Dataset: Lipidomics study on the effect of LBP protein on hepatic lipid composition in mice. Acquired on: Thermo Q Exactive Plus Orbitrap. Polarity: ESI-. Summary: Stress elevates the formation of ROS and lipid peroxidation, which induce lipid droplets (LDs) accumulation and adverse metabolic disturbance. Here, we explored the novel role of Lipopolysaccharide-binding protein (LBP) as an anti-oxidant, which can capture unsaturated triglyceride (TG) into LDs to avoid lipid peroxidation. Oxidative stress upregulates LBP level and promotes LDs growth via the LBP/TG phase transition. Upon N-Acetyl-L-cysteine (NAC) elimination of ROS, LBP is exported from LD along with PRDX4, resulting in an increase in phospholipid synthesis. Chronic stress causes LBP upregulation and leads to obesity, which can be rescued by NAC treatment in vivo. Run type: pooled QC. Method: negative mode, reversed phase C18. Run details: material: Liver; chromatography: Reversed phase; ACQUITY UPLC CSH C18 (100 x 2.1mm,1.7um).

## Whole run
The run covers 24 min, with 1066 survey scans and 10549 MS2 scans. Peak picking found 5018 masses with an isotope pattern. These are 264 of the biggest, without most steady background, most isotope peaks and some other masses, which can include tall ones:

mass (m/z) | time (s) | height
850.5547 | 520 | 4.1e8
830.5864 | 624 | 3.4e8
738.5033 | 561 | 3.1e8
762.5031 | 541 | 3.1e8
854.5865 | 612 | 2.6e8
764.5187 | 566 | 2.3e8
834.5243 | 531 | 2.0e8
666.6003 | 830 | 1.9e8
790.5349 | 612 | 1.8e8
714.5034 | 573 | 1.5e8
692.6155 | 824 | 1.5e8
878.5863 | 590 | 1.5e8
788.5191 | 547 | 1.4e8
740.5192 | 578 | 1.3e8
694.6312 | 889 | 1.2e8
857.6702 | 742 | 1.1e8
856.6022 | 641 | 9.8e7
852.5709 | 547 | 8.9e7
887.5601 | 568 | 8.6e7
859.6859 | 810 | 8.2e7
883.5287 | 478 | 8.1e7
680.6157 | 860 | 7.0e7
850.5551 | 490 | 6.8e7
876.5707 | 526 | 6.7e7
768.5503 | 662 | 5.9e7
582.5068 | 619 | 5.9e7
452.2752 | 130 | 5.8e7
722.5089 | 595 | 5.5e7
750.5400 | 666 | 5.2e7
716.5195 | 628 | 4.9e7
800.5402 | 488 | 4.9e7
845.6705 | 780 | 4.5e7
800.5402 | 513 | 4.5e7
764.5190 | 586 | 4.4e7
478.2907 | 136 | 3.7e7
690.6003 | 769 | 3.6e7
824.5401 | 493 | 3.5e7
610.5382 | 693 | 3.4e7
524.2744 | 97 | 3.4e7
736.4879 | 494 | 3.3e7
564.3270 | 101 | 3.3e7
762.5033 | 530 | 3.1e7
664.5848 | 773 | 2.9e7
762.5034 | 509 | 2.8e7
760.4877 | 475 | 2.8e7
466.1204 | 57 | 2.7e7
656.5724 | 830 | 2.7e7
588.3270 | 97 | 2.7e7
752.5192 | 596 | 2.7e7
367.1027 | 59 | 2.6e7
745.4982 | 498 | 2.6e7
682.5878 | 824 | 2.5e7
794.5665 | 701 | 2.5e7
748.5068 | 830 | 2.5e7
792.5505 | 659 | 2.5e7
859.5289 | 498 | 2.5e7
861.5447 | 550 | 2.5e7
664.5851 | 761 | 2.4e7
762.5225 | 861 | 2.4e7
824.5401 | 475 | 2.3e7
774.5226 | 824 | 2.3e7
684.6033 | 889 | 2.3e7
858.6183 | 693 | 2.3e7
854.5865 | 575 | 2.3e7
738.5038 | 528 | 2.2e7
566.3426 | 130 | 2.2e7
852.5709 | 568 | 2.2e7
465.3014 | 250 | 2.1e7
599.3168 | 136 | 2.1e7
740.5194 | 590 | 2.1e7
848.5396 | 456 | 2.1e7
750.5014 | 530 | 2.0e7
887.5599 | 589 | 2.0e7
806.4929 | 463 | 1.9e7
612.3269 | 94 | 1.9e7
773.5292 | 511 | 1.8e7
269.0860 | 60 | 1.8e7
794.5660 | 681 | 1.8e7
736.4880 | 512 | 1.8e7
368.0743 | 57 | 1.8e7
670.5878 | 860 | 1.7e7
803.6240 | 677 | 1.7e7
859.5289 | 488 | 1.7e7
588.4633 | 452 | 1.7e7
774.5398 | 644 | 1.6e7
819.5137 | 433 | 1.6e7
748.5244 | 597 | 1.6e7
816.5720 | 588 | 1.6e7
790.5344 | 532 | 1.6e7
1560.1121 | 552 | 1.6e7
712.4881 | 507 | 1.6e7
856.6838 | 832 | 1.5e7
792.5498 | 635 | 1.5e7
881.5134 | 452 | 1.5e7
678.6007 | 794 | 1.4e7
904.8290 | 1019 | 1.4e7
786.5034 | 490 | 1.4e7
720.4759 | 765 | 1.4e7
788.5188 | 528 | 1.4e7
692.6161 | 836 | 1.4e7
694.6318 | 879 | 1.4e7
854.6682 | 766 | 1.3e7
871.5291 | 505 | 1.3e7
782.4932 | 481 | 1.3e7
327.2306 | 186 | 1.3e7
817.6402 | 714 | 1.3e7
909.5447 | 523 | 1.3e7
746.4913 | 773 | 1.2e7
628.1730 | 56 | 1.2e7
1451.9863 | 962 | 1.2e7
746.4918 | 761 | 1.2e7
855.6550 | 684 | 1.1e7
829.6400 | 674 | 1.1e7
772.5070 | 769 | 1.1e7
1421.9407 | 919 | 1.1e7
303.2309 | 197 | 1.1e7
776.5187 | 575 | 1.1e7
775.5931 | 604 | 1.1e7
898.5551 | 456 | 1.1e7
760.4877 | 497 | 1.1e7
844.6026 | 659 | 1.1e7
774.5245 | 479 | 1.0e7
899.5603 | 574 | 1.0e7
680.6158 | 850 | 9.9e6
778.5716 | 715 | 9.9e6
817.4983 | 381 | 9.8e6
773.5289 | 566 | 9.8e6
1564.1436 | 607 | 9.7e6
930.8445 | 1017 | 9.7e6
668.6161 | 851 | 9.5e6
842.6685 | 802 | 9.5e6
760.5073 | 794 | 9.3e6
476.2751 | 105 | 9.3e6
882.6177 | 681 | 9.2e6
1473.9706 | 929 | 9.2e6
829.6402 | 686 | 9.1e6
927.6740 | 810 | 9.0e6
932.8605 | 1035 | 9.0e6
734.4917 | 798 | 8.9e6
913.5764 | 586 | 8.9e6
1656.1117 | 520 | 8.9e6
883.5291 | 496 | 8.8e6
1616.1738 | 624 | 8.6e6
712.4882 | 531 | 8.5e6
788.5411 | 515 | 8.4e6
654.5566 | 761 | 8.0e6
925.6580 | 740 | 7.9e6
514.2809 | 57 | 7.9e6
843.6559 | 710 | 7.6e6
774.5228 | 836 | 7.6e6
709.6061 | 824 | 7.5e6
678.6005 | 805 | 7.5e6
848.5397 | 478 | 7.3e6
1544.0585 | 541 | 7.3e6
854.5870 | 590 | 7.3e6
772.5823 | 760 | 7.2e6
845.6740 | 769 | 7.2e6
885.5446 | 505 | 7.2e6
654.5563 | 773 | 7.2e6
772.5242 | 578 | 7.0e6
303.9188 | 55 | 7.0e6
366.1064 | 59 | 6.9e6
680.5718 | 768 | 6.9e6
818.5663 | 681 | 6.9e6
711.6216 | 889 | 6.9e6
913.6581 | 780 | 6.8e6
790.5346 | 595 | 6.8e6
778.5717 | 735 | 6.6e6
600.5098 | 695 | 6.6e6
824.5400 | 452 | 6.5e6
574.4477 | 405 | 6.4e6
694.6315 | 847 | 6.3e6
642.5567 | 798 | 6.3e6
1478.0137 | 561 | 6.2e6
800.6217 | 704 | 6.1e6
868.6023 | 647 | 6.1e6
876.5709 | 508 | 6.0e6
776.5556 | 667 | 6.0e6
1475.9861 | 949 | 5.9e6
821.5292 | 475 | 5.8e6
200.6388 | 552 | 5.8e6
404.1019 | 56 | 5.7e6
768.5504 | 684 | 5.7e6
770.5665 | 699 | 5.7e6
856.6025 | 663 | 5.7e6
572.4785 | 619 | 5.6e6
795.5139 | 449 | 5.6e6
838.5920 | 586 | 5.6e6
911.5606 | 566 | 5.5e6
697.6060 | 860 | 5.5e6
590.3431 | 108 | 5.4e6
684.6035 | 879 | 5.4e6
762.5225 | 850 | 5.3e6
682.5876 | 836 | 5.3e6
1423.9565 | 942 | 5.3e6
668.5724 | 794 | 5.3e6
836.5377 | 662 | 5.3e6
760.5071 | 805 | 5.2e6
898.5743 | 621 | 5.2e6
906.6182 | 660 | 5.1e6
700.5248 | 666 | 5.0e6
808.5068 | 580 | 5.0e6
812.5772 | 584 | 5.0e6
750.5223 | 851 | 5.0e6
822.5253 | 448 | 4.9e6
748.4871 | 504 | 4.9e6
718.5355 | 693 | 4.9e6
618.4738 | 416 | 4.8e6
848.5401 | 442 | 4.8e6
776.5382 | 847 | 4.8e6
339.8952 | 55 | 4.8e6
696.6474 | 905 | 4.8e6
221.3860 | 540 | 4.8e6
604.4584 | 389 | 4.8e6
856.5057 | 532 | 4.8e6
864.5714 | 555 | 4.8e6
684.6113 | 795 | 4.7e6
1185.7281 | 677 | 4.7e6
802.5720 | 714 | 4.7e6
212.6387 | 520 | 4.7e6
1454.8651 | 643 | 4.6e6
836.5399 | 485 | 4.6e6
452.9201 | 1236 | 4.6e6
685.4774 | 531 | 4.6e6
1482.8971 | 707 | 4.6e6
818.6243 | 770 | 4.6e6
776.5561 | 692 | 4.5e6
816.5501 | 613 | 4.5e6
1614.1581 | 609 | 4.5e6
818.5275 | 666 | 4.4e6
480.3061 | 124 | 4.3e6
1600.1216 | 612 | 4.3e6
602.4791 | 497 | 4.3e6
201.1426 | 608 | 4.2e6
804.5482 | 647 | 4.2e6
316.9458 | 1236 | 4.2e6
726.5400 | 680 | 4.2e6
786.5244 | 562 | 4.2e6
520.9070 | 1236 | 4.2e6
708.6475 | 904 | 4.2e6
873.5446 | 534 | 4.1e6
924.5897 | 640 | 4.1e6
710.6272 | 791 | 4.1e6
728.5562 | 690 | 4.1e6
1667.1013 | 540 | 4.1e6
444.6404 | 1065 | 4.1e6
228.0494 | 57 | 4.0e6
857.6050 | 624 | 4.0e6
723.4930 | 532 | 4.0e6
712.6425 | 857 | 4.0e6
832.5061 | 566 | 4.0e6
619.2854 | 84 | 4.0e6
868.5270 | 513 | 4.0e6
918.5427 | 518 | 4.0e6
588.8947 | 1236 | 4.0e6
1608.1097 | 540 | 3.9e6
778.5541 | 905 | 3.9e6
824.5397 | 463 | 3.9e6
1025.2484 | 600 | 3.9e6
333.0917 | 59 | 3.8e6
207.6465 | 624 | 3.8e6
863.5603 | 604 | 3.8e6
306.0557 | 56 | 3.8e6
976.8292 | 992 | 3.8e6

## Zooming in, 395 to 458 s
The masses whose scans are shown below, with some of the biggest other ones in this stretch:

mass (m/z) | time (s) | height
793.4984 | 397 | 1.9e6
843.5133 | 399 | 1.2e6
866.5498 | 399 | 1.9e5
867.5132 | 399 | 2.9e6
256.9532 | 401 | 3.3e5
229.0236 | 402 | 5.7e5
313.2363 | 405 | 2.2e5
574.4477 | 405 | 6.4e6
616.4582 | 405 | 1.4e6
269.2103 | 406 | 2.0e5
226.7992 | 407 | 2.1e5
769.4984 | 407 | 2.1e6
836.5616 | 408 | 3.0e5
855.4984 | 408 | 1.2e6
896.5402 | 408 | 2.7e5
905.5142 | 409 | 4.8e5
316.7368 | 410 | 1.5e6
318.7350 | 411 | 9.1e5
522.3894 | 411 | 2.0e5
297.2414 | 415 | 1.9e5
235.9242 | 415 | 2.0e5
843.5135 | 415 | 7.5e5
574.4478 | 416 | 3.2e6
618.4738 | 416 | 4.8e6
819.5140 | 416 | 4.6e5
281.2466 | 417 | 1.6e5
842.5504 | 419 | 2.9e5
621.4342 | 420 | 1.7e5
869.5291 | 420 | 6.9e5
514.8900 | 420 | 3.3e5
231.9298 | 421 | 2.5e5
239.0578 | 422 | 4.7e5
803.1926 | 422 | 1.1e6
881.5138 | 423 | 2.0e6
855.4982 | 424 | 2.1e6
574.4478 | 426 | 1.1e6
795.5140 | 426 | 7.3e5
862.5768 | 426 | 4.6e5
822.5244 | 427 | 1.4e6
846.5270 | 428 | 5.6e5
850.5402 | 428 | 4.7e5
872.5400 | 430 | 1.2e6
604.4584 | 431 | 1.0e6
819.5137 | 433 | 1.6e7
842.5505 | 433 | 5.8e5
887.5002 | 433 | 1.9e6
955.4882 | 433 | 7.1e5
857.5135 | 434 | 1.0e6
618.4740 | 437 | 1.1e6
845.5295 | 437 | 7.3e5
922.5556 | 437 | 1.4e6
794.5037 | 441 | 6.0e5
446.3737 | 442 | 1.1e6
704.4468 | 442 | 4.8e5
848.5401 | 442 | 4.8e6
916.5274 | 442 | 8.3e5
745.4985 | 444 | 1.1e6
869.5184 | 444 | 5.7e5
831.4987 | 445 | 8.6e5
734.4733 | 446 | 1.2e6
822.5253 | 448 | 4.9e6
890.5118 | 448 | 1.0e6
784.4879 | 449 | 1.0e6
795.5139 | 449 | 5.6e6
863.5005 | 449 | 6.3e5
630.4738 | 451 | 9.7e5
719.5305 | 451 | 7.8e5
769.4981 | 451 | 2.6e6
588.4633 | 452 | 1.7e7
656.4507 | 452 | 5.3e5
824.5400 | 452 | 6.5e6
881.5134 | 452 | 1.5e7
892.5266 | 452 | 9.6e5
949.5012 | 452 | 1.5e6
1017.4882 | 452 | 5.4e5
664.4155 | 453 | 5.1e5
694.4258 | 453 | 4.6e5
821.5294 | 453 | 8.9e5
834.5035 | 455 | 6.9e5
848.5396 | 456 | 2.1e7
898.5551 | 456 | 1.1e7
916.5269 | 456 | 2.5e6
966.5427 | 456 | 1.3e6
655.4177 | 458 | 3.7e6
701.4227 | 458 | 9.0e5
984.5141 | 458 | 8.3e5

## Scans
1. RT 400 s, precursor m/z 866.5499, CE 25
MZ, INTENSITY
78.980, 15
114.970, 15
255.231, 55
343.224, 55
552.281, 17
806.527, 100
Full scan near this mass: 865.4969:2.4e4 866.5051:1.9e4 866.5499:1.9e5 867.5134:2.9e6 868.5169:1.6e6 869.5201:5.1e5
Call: [M+HCOO]- of PC 38:6;O, C46H80NO9P.
Peak assignments:
- 806.527 C45H77NO9P- (loss of C2H4O2)
- 552.281 C29H45O8P-•
- 255.231 C16H31O2-

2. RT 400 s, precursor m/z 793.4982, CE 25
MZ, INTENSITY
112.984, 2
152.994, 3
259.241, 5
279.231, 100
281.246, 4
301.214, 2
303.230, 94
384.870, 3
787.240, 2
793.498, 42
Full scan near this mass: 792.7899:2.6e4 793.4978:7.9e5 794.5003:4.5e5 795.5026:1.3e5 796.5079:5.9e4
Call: Fragments are those of a phosphatidylglycerol (or its isomer BMP). Mass fits PG 18:2_20:4, C44H75O10P, as [M-H]-.
Peak assignments:
- 793.498 C44H74O10P- (precursor)
- 303.230 C20H31O2-
- 279.231 C18H31O2-
- 259.241 C19H31-

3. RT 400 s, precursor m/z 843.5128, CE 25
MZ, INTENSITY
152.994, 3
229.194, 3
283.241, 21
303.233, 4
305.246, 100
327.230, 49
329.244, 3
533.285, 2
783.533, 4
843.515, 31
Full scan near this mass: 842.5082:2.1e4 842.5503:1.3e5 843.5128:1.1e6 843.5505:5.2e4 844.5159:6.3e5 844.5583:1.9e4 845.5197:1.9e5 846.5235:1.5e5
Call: Fragments are those of a phosphatidylglycerol (or its isomer BMP). Mass fits PG 20:3_22:6, C48H77O10P, as [M-H]-.
Peak assignments:
- 843.515 C48H76O10P- (precursor)
- 327.230 C22H31O2-
- 305.246 C20H33O2-
- 283.241 C21H31-

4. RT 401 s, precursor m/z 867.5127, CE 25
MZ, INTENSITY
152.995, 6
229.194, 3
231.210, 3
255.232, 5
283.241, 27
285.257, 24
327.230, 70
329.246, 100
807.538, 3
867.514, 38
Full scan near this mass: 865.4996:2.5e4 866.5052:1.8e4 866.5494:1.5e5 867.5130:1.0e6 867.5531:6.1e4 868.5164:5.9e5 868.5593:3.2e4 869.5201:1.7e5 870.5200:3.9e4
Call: PG 22:5_22:6, C50H77O10P, [M-H]-; phosphatidylglycerol (or its isomer BMP) by its class-specific fragments.
Peak assignments:
- 867.514 C50H76O10P- (precursor)
- 329.246 C22H33O2-
- 327.230 C22H31O2-
- 285.257 C21H33-
- 283.241 C21H31-
- 255.232 C16H31O2-
- 152.995 C3H6O5P-

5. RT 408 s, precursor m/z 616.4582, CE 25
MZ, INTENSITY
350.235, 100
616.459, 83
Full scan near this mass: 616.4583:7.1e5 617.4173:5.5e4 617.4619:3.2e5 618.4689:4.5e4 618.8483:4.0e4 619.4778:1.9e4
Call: Ion formula probably C34H66NO6S-. Class: Fatty Acyls.
Structure candidates for C34H67NO6S [M-H]-, most likely first:
- 0.11 CCCCCCCCCCCCCC=CC(O)C(CS(=O)(=O)O)NC(=O)C(O)CCCCCCCCCCCCCC
- 0.06 CCCCCCCCC=CCCCCC(O)C(=O)NC(CS(=O)(=O)O)C(O)CCCCCCCCCCCCCCC
- 0.04 CC(C)CCCCCCCC=CCCC(O)CC(=O)NC(CS(=O)(=O)O)C(O)CCCCCCCCCCCC(C)C
- 0.04 CCCCCCCCCCCCCCCCCC=CC(O)C(CS(=O)(=O)O)NC(=O)C(O)CCCCCCCCCC
- 0.75 something else
Peak assignments:
- 616.459 C34H66NO6S- (precursor)
- 350.235 C17H36NO4S-

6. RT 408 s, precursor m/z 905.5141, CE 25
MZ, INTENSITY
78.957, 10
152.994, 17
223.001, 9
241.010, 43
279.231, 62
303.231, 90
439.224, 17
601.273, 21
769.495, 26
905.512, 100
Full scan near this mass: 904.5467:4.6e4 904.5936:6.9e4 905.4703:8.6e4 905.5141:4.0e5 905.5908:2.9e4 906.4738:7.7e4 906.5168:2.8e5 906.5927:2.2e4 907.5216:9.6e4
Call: PI 20:4_20:4, C49H79O13P, [M-H]-; phosphatidylinositol by its class-specific fragments.
Peak assignments:
- 905.512 C49H78O13P- (precursor)
- 769.495 C42H74O10P- (loss of C7H4O3)
- 601.273 C29H46O11P-
- 439.224 C30H31O3-
- 303.231 C20H31O2-
- 279.231 C18H31O2-
- 241.010 C6H10O8P-
- 152.994 C3H6O5P-

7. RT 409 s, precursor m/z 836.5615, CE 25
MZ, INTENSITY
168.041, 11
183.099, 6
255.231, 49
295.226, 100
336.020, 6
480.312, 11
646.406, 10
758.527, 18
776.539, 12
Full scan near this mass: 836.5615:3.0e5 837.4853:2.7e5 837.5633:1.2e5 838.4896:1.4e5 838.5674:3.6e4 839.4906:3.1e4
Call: C43H83NO12P-; most likely C42H82NO10P as [M+HCOO]-. No structure assigned. Class: Glycerophospholipids.
Peak assignments:
- 776.539 C41H79NO10P- (loss of C2H4O2)
- 758.527 C41H77NO9P- (loss of C2H6O3)
- 646.406 C33H61NO9P- (loss of C10H22O3)
- 295.226 C18H31O3-
- 255.231 C16H31O2-
- 168.041 C4H11NO4P-

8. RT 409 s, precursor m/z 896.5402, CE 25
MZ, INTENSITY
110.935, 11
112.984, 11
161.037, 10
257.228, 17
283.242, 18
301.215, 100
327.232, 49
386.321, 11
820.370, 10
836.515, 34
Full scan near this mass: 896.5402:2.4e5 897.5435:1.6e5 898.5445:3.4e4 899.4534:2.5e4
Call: PC 20:5_22:6, C50H78NO8P, [M+HCOO]-; phosphatidylcholine by its class-specific fragments.
Peak assignments:
- 836.515 C49H75NO8P- (loss of C2H4O2)
- 301.215 C20H29O2-
- 283.242 C21H31-
- 161.037 C6H10O3P-

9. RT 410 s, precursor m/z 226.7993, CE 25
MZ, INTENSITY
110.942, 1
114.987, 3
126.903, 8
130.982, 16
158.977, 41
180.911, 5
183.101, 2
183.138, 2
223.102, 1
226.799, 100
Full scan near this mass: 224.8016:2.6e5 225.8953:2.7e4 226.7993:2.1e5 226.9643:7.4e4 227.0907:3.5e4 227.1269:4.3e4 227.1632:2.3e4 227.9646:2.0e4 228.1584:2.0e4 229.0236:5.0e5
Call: Reads as inorganic or metal-containing ion.

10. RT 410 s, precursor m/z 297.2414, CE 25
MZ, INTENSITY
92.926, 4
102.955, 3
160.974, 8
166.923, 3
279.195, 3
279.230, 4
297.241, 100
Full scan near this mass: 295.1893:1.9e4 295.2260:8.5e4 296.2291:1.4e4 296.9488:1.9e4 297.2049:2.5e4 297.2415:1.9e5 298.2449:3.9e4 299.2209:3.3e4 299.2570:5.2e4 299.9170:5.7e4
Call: Ion formula probably C18H33O3-.

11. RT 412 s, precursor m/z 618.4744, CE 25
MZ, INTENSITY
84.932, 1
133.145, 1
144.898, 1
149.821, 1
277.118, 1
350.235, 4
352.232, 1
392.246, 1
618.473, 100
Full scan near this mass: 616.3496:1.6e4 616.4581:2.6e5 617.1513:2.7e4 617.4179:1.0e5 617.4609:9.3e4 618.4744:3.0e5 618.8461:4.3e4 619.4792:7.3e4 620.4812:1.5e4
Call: Ion formula probably C34H68NO6S-. A better scan would help confirm this.

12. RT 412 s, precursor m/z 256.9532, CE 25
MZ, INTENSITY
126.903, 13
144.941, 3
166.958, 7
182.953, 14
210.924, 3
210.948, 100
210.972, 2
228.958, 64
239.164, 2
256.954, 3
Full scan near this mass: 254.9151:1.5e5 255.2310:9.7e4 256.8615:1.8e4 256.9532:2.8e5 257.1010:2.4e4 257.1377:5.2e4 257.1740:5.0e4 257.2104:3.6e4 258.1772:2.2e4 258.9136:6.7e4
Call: Reads as inorganic or metal-containing ion.

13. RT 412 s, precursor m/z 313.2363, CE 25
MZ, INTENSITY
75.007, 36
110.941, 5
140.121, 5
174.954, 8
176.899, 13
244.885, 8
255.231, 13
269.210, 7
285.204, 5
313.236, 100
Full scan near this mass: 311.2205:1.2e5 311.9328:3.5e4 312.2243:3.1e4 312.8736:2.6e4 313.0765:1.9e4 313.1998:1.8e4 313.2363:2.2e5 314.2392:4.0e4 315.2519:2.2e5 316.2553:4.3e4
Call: Ion formula probably C18H33O4-.

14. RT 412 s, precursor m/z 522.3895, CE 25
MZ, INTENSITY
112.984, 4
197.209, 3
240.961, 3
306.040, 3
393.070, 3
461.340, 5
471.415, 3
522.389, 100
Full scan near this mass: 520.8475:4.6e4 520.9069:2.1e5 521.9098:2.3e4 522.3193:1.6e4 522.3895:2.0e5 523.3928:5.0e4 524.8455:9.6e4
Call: Ion formula probably C27H57NO6P-.

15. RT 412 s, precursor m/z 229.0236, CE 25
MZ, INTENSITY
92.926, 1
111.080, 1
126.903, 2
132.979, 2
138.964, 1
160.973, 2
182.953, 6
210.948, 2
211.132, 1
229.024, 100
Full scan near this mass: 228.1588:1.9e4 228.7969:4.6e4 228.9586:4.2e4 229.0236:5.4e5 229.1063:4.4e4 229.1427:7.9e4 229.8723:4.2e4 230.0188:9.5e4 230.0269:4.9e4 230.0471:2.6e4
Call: Reads as inorganic or metal-containing ion.

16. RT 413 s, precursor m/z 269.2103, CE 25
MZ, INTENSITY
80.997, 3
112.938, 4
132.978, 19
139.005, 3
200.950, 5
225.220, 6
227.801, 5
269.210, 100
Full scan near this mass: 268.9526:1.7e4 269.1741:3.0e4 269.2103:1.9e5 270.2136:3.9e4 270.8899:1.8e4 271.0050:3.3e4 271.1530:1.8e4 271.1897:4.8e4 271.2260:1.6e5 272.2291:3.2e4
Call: Ion formula probably C16H29O3-. A better scan would help confirm this.

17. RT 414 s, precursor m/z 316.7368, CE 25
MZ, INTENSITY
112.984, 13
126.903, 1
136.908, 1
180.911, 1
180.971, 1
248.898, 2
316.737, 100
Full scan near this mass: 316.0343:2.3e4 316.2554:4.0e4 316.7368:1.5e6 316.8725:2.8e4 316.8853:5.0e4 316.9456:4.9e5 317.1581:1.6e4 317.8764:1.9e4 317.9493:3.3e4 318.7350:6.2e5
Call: Reads as inorganic or metal-containing ion.

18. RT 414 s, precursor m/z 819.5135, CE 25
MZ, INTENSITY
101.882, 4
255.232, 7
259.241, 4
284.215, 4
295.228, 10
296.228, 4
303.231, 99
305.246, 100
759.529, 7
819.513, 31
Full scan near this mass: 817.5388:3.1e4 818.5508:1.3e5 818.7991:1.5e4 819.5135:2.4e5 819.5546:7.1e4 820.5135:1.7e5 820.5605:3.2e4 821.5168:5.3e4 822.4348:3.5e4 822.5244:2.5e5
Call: Ion formula probably C46H76O10P-.
Peak assignments:
- 819.513 C46H76O10P- (precursor)
- 305.246 C20H33O2-
- 303.231 C20H31O2-
- 259.241 C19H31-

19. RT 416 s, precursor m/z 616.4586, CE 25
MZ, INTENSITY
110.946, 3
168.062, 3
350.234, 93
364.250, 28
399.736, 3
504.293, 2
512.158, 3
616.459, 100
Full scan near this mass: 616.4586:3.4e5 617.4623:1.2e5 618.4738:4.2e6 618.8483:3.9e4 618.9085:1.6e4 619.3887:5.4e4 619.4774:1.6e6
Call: Ion formula probably C34H66NO6S-. Class: Fatty Acyls.
Structure candidates for C34H67NO6S [M-H]-, most likely first:
- 0.10 CCCCCCCCCCCCCC=CC(O)C(CS(=O)(=O)O)NC(=O)C(O)CCCCCCCCCCCCCC
- 0.07 CCCCCCCCC=CCCCCC(O)C(=O)NC(CS(=O)(=O)O)C(O)CCCCCCCCCCCCCCC
- 0.04 Flavocristamide A, CC(C)CCCCCCCCCC=CC(O)C(CS(=O)(=O)O)NC(=O)CC(O)CCCCCCCCCCCC(C)C
- 0.03 CC(C)CCCCCCCC=CCCC(O)CC(=O)NC(CS(=O)(=O)O)C(O)CCCCCCCCCCCC(C)C
- 0.76 something else
Peak assignments:
- 616.459 C34H66NO6S- (precursor)
- 364.250 C18H38NO4S-
- 350.234 C17H36NO4S-

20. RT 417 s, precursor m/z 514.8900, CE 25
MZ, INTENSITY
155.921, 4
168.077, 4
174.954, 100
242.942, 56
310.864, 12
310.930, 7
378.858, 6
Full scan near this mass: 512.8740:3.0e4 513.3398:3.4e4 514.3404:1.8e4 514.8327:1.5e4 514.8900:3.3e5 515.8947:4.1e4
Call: Reads as inorganic or metal-containing ion.

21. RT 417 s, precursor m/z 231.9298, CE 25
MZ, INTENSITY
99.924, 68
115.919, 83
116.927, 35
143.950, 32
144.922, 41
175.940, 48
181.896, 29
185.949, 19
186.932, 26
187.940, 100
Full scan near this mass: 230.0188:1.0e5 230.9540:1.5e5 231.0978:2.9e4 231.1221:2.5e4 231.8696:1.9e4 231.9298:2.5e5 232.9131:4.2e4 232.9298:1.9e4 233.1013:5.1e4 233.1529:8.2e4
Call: Reads as inorganic or metal-containing ion.

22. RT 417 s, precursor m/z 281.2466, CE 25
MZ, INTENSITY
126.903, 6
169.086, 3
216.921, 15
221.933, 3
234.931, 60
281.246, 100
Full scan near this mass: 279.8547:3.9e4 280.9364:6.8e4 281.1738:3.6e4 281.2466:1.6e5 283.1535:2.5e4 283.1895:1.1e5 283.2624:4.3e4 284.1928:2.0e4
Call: Reads as inorganic or metal-containing ion. May be an in-source fragment.

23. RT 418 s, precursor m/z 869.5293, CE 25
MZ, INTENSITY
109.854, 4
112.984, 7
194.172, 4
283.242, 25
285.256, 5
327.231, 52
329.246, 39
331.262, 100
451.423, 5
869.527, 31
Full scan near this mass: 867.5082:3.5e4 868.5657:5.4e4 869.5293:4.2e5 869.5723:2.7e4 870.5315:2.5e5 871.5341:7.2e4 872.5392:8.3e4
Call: C50H78O10P-; most likely C50H79O10P as [M-H]-. No structure assigned. Class: Glycerophospholipids.
Peak assignments:
- 869.527 C50H78O10P- (precursor)
- 331.262 C22H35O2-
- 329.246 C22H33O2-
- 327.231 C22H31O2-
- 285.256 C21H33-
- 283.242 C21H31-

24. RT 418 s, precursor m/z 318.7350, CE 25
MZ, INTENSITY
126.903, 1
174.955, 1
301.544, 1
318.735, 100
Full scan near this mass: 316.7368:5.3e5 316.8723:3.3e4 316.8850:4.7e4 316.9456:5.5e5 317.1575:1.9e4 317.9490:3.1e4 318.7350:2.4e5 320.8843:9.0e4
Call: Reads as inorganic or metal-containing ion. A better scan would help confirm this.

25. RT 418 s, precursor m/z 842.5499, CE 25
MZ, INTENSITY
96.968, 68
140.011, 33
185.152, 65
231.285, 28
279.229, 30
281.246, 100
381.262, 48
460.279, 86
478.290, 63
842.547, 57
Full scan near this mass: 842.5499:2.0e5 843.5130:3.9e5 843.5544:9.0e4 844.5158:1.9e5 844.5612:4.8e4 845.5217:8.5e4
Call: Tentatively CCCCCCCCC=CCCCCCCCC(=O)OCC(COP(=O)(O)OCCNC(=O)CCC(=O)O)OC(=O)CCCCCCCC=CCCCCCCCC or a related isomer (C45H82NO11P, [M-H]-).
Peak assignments:
- 842.547 C45H81NO11P- (precursor)
- 478.290 C23H45NO7P-
- 460.279 C23H43NO6P-
- 381.262 C22H37O5-
- 281.246 C18H33O2-
- 185.152 C11H21O2-
- 140.011 C2H7NO4P-

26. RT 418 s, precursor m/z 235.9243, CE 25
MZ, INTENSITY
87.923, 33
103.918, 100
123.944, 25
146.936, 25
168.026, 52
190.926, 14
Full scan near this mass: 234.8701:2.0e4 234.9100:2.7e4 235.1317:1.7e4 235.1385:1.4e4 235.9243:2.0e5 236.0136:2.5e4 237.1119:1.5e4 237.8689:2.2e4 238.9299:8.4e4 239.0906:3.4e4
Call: Reads as inorganic or metal-containing ion.

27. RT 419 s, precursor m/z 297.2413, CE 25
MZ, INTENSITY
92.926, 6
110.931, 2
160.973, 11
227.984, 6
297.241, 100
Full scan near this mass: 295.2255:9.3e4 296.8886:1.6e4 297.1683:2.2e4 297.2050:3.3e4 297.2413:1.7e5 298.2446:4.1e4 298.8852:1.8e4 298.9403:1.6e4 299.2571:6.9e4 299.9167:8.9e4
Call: Reads as inorganic or metal-containing ion. A better scan would help confirm this.

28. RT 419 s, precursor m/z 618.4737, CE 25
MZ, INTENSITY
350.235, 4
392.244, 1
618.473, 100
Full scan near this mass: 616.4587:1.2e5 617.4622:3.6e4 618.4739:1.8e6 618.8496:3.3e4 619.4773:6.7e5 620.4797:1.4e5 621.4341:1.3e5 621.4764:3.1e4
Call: C34H68NO6S-; most likely C34H69NO6S as [M-H]-. No structure assigned. Class: Fatty Acyls.
Structure candidates for C34H69NO6S [M-H]-, most likely first:
- 0.39 Sulfobacin A, CC(C)CCCCCCCCCCCC(O)CC(=O)NC(CS(=O)(=O)O)C(O)CCCCCCCCCCCC(C)C
- 0.61 something else
Peak assignments:
- 618.473 C34H68NO6S- (precursor)
- 392.244 C19H38NO5S-
- 350.235 C17H36NO4S-

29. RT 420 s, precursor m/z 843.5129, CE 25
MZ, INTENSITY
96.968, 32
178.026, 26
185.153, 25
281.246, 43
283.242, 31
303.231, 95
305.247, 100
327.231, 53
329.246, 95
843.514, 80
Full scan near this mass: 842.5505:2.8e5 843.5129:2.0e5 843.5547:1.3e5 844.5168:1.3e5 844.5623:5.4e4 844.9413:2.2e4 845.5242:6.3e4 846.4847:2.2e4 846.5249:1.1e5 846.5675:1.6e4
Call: Composition C48H76O10P-; not identified further. Class: Glycerophospholipids. A better scan would help confirm this.
Peak assignments:
- 843.514 C48H76O10P- (precursor)
- 329.246 C22H33O2-
- 327.231 C22H31O2-
- 305.247 C20H33O2-
- 303.231 C20H31O2-
- 283.242 C21H31-
- 281.246 C18H33O2-
- 185.153 C11H21O2-
- 178.026 C9H6O4-•

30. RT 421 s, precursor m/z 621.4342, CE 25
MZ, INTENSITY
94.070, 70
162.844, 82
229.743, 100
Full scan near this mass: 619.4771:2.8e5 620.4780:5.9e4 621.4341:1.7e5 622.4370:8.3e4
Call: Ion formula probably C36H61O8-.

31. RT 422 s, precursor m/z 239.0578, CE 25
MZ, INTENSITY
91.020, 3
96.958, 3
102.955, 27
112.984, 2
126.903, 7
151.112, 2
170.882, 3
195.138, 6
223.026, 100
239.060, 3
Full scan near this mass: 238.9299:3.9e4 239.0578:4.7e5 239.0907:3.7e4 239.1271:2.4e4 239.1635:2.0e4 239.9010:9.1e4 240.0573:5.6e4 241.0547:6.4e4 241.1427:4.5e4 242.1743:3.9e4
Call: Tentative formulas, best first: C11H12ClN2O2- 0.14.

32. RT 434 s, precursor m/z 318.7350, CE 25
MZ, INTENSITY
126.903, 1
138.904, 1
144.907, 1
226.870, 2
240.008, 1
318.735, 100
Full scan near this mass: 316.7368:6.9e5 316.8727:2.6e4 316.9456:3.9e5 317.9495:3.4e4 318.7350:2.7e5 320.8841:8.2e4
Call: Reads as inorganic or metal-containing ion.

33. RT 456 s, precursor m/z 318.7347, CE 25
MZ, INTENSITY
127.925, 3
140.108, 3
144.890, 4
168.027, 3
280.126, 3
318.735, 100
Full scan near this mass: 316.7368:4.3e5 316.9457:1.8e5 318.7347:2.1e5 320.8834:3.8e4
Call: Reads as inorganic or metal-containing ion. A better scan would help confirm this.

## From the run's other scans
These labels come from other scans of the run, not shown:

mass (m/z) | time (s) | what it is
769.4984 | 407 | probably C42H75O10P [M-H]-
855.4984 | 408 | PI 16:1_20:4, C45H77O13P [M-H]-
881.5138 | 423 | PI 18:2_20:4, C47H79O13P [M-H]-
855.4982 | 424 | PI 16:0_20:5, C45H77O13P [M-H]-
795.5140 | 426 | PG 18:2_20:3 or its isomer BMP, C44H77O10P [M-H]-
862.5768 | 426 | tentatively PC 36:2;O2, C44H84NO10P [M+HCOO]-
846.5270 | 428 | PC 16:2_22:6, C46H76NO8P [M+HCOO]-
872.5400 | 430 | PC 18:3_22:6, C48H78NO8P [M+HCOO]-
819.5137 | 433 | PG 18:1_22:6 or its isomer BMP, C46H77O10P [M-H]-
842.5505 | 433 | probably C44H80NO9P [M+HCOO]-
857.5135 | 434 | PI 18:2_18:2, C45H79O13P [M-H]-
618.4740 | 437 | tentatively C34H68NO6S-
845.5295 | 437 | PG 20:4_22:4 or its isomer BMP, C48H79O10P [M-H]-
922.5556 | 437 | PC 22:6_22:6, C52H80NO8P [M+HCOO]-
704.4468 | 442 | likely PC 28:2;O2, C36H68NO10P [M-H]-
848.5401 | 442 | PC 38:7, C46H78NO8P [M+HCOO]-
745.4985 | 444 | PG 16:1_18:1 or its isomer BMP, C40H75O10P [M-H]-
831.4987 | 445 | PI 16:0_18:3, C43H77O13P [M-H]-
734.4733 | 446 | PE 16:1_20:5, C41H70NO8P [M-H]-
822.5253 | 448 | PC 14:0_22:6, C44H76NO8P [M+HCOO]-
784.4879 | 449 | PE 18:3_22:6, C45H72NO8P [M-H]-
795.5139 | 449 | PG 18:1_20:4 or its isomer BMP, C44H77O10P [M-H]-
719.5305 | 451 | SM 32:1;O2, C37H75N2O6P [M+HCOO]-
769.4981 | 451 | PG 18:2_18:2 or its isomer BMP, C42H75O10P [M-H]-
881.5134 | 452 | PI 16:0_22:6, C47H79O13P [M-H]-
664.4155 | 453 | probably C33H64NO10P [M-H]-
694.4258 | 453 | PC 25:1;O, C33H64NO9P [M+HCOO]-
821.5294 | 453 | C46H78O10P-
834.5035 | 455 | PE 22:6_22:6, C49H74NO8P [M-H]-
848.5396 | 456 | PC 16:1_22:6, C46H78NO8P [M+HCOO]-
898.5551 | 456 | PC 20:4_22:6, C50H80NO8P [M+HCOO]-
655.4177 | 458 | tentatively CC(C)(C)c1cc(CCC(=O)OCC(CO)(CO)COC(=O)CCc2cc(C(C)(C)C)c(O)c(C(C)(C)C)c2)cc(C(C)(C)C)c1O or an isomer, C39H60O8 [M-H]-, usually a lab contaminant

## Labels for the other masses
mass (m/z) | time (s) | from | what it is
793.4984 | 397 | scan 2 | PG 18:2_20:4 or its isomer BMP, C44H75O10P [M-H]-
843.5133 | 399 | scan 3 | PG 20:3_22:6 or its isomer BMP, C48H77O10P [M-H]-
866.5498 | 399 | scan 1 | PC 38:6;O, C46H80NO9P [M+HCOO]-
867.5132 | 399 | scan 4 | PG 22:5_22:6 or its isomer BMP, C50H77O10P [M-H]-
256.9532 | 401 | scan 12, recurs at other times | probably an inorganic or metal-containing ion (perhaps background, or a peak's tail)
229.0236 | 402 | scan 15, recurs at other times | probably an inorganic or metal-containing ion (perhaps background, or a peak's tail)
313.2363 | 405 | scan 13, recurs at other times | tentatively C18H33O4- (perhaps background, or a peak's tail)
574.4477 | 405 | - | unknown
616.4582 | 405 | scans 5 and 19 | tentatively C34H66NO6S-
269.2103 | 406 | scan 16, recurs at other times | tentatively C16H29O3- (perhaps background, or a peak's tail)
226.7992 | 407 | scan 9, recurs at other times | probably an inorganic or metal-containing ion (perhaps background, or a peak's tail)
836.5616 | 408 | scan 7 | probably C42H82NO10P [M+HCOO]-
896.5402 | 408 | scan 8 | PC 20:5_22:6, C50H78NO8P [M+HCOO]-
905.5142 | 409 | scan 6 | PI 20:4_20:4, C49H79O13P [M-H]-
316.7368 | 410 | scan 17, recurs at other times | probably an inorganic or metal-containing ion (perhaps background, or a peak's tail)
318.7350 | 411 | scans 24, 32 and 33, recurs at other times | probably an inorganic or metal-containing ion (perhaps background, or a peak's tail)
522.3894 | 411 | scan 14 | tentatively C27H57NO6P-
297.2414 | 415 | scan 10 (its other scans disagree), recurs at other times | tentatively C18H33O3- (perhaps background, or a peak's tail)
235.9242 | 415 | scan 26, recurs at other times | probably an inorganic or metal-containing ion (perhaps background, or a peak's tail)
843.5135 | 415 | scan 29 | probably C48H76O10P-
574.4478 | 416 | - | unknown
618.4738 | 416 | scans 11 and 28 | probably C34H69NO6S [M-H]-
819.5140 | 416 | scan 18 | tentatively C46H76O10P-
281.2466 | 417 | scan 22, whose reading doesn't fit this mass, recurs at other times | unknown (perhaps background, or a peak's tail)
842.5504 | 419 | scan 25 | tentatively CCCCCCCCC=CCCCCCCCC(=O)OCC(COP(=O)(O)OCCNC(=O)CCC(=O)O)OC(=O)CCCCCCCC=CCCCCCCCC or an isomer, C45H82NO11P [M-H]-
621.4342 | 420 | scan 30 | tentatively C36H61O8-
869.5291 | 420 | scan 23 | probably C50H79O10P [M-H]-
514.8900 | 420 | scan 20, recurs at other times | probably an inorganic or metal-containing ion (perhaps background, or a peak's tail)
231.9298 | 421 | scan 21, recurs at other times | probably an inorganic or metal-containing ion (perhaps background, or a peak's tail)
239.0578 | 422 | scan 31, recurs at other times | unknown (perhaps background, or a peak's tail)
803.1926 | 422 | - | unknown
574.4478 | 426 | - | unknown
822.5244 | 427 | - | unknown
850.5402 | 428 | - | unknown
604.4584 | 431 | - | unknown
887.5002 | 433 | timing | probably [M-H+HCOONa]- of the molecule that gives 819.5137 (PG 18:1_22:6 or its isomer BMP)
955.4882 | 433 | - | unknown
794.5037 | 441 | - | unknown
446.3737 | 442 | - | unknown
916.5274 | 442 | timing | probably [M+HCOO+HCOONa]- of the molecule that gives 848.5401 (PC 38:7)
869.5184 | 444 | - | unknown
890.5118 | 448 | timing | probably [M+HCOO+HCOONa]- of the molecule that gives 822.5253 (PC 14:0_22:6)
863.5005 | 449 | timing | probably [M-H+HCOONa]- of the molecule that gives 795.5139 (PG 18:1_20:4 or its isomer BMP)
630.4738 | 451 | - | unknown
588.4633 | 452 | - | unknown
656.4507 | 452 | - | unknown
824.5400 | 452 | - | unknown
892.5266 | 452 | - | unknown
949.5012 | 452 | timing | probably [M-H+HCOONa]- of the molecule that gives 881.5134 (PI 16:0_22:6)
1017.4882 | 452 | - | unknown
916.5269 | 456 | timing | probably [M+HCOO+HCOONa]- of the molecule that gives 848.5396 (PC 16:1_22:6)
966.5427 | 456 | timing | probably [M+HCOO+HCOONa]- of the molecule that gives 898.5551 (PC 20:4_22:6)
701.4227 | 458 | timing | probably [M+HCOO]- of the molecule that gives 655.4177 (C39H60O8), usually a lab contaminant
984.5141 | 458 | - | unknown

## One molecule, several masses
- At 433 s, 2 masses probably come from one molecule, PG 18:1_22:6 or its isomer BMP (C46H77O10P): 819.5137 [M-H]- and 887.5002 [M-H+HCOONa]-.
- At 442 s, 2 masses probably come from one molecule, PC 38:7 (C46H78NO8P): 848.5401 [M+HCOO]- and 916.5274 [M+HCOO+HCOONa]-.
- At 448 s, 2 masses probably come from one molecule, PC 14:0_22:6 (C44H76NO8P): 822.5253 [M+HCOO]- and 890.5118 [M+HCOO+HCOONa]-.
- At 449 s, 2 masses probably come from one molecule, PG 18:1_20:4 or its isomer BMP (C44H77O10P): 795.5139 [M-H]- and 863.5005 [M-H+HCOONa]-.
- At 452 s, 2 masses probably come from one molecule, PI 16:0_22:6 (C47H79O13P): 881.5134 [M-H]- and 949.5012 [M-H+HCOONa]-.
- At 456 s, 2 masses probably come from one molecule, PC 16:1_22:6 (C46H78NO8P): 848.5396 [M+HCOO]- and 916.5269 [M+HCOO+HCOONa]-.
- At 456 s, 2 masses probably come from one molecule, PC 20:4_22:6 (C50H80NO8P): 898.5551 [M+HCOO]- and 966.5427 [M+HCOO+HCOONa]-.
- At 458 s, 2 masses probably come from one molecule, tentatively CC(C)(C)c1cc(CCC(=O)OCC(CO)(CO)COC(=O)CCc2cc(C(C)(C)C)c(O)c(C(C)(C)C)c2)cc(C(C)(C)C)c1O or an isomer (C39H60O8), usually a lab contaminant: 655.4177 [M-H]- and 701.4227 [M+HCOO]-.